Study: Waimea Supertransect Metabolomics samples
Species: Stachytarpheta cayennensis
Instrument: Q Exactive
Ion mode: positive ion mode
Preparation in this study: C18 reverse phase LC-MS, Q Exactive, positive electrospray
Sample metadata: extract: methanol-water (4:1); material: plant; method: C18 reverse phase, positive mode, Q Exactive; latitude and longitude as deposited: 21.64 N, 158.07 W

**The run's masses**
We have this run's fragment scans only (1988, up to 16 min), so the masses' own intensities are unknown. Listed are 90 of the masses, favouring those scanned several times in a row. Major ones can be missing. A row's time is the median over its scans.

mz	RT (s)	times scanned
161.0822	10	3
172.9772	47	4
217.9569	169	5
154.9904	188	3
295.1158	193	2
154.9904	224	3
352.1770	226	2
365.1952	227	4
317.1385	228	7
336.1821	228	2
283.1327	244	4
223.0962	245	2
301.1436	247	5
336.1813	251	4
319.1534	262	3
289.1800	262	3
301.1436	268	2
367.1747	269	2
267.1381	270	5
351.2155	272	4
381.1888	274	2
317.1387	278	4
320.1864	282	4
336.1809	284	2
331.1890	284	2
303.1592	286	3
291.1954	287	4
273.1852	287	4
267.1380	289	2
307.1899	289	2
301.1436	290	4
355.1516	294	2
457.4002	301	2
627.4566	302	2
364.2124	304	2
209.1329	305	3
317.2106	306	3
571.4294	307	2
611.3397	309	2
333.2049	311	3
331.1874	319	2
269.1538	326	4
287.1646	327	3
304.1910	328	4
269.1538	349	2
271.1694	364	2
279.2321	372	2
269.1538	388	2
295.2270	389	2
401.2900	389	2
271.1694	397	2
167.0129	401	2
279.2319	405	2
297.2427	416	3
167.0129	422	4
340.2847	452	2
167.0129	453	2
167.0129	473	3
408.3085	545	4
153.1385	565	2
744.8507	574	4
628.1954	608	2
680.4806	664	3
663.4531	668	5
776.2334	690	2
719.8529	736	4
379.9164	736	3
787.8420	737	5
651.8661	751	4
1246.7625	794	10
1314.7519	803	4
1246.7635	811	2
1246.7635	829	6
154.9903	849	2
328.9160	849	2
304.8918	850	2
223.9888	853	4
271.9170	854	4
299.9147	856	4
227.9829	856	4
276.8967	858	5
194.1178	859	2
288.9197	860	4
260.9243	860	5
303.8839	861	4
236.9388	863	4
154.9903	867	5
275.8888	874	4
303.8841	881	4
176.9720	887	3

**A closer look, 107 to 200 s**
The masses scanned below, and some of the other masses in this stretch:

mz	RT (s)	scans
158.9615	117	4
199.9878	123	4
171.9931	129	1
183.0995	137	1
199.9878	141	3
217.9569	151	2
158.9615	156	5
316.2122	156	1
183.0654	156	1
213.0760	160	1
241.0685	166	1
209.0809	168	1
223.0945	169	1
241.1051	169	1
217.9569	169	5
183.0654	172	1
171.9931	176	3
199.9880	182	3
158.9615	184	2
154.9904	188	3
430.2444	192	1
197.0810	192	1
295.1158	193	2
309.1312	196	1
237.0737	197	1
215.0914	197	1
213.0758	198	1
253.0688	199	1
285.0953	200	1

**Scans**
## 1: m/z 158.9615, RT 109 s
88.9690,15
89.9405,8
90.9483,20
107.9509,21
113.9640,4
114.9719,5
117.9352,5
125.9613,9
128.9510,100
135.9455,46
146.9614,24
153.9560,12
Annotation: Likely salt cluster ion.

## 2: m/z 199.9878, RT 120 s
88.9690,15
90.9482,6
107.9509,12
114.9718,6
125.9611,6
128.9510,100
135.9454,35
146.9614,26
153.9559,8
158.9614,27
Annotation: Likely inorganic or metal-containing ion.

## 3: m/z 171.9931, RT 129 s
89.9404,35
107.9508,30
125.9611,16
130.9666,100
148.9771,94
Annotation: Likely inorganic or metal-containing ion.

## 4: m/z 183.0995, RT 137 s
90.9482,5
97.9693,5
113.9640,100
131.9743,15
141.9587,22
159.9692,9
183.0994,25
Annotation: Likely inorganic or metal-containing ion.

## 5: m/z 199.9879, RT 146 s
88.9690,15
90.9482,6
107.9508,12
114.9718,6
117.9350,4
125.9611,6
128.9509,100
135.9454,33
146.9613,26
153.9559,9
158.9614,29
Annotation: Likely inorganic or metal-containing ion.

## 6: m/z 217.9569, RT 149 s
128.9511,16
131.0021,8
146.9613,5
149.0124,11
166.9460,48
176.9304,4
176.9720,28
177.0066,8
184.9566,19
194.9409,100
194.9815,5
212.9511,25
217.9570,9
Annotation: Likely inorganic or metal-containing ion.

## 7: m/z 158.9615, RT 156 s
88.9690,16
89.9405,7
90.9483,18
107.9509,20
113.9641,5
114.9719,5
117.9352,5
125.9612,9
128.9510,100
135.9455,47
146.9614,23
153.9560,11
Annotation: Likely salt cluster ion.

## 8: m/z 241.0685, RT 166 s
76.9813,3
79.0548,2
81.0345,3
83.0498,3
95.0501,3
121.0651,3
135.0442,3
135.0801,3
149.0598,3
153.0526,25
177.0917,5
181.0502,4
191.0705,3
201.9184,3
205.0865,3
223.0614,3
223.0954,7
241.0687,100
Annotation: Tentative composition C9H14NaO6+.
Annotated peaks:
  79.0548 = C6H7+
  81.0345 = C5H5O+
  83.0498 = C5H7O+
  95.0501 = C6H7O+
  121.0651 = C8H9O+
  135.0442 = C8H7O2+
  149.0598 = C9H9O2+
  153.0526 = C6H10NaO3+ loss of C3H4O3
  181.0502 = C9H9O4+
  241.0687 = precursor
Structure candidates for C9H14O6 [M+Na]+, most likely first:
  Trimethyl 1,2,3-propanetricarboxylate, COC(=O)CC(CC(=O)OC)C(=O)OC: 0.04
  trimethyl propane-1,1,3-tricarboxylate, COC(=O)CCC(C(=O)OC)C(=O)OC: 0.03
  dimethyl 4-hydroxyoxane-2,6-dicarboxylate, COC(=O)C1CC(O)CC(C(=O)OC)O1: 0.03
  not listed: 0.90

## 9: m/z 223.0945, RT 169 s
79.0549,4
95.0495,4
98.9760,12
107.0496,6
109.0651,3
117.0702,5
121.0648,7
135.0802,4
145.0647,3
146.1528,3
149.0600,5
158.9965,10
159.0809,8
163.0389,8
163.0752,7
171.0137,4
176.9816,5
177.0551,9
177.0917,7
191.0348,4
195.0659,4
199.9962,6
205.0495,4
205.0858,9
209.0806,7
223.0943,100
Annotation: Tentative composition C10H16NaO4+. A better scan would help confirm this.

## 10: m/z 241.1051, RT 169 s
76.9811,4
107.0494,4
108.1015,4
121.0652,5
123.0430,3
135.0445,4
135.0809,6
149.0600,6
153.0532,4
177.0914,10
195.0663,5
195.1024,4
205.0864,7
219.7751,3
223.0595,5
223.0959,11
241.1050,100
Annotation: Tentative composition C10H18NaO5+. This ion alone may not settle the call.
Annotated peaks:
  107.0494 = C7H7O+
  121.0652 = C8H9O+
  123.0430 = C5H8NaO2+
  135.0445 = C8H7O2+
  135.0809 = C9H11O+
  149.0600 = C9H9O2+
  153.0532 = C6H10NaO3+ loss of C4H8O2
  223.0959 = C10H16NaO4+ loss of H2O
  241.1050 = precursor

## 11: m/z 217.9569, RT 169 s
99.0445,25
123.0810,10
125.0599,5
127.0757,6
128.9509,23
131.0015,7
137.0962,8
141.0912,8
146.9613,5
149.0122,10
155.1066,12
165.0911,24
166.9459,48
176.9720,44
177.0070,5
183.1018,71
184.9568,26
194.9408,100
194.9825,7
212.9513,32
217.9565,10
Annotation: Likely inorganic or metal-containing ion.

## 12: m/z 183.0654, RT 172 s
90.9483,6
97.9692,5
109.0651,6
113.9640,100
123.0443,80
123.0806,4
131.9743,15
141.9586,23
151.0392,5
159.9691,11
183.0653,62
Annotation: Ion C9H11O4+, likely [M+H]+ of C9H10O4; structure open. Some main peaks are unassigned, so the spectrum may be mixed.

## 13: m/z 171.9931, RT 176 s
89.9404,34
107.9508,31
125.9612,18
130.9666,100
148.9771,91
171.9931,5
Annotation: Likely inorganic or metal-containing ion.

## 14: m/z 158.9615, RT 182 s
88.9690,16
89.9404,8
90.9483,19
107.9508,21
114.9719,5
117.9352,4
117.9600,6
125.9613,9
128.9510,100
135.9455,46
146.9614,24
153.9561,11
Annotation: Likely salt cluster ion.

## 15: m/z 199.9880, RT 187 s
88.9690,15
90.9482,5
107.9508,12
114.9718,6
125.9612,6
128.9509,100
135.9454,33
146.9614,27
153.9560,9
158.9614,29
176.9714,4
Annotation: Likely inorganic or metal-containing ion.

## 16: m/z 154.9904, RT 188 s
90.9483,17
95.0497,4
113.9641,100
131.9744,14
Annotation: Reads as iron adduct ion (FeC4H7N2O+).

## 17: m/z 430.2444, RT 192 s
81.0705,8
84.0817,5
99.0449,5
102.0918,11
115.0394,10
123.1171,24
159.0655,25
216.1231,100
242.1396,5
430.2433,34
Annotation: [M+H]+ of C21H35NO8, probably COC(=O)CCC(=O)OCCN1C(C)(C)CC(OC(=O)CCC(=O)OC)CC1(C)C. Class: Carboxylic acids and derivatives.
Annotated peaks:
  81.0705 = C6H9+
  84.0817 = C5H10N+ tetrahydropyridinium (piperidine type)
  99.0449 = C5H7O2+
  102.0918 = C5H12NO+
  115.0394 = C5H7O3+
  123.1171 = C9H15+
  159.0655 = C7H11O4+
  216.1231 = C10H18NO4+
  242.1396 = C12H20NO4+
  430.2433 = precursor
Structure candidates for C21H35NO8 [M+H]+, most likely first:
  COC(=O)CCC(=O)OCCN1C(C)(C)CC(OC(=O)CCC(=O)OC)CC1(C)C: 0.78
  not listed: 0.22

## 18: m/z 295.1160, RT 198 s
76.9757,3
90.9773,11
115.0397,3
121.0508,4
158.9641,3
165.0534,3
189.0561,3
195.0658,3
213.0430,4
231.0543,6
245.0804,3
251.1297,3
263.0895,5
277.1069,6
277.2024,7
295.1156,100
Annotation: Precursor loses H2O to 277.1069, CH4O to 263.0895. Low-mass fragments fit 115.0397 C5H7O3+.

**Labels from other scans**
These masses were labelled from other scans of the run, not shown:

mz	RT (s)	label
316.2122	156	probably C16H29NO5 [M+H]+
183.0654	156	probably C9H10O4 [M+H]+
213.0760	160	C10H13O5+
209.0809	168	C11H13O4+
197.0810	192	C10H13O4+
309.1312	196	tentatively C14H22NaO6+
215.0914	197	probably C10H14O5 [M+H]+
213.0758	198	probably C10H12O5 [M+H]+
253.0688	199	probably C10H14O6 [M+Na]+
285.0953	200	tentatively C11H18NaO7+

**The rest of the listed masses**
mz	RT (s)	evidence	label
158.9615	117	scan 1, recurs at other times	probably a salt cluster ion (perhaps background, or a peak's tail)
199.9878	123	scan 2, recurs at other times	probably an inorganic or metal-containing ion (perhaps background, or a peak's tail)
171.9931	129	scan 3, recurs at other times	probably an inorganic or metal-containing ion (perhaps background, or a peak's tail)
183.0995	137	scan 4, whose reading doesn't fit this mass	unassigned
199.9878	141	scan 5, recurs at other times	probably an inorganic or metal-containing ion (perhaps background, or a peak's tail)
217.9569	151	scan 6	probably an inorganic or metal-containing ion
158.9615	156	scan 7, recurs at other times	probably a salt cluster ion (perhaps background, or a peak's tail)
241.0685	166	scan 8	tentatively C9H14NaO6+
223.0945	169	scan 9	tentatively C10H16NaO4+
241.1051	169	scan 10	tentatively C10H18NaO5+
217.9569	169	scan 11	probably an inorganic or metal-containing ion
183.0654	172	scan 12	probably C9H10O4 [M+H]+ (the spectrum may be mixed)
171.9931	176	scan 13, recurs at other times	probably an inorganic or metal-containing ion (perhaps background, or a peak's tail)
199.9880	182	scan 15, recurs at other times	probably an inorganic or metal-containing ion (perhaps background, or a peak's tail)
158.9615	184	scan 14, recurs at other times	probably a salt cluster ion (perhaps background, or a peak's tail)
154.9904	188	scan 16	probably an iron adduct ion
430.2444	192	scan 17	likely COC(=O)CCC(=O)OCCN1C(C)(C)CC(OC(=O)CCC(=O)OC)CC1(C)C, C21H35NO8 [M+H]+, usually a lab contaminant
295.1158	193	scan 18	unassigned
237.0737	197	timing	probably [M+Na]+ of the molecule that gives 215.0914 (C10H14O5)

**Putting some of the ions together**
- At 197 s, 2 masses probably come from one molecule, C10H14O5: 215.0914 [M+H]+ and 237.0737 [M+Na]+.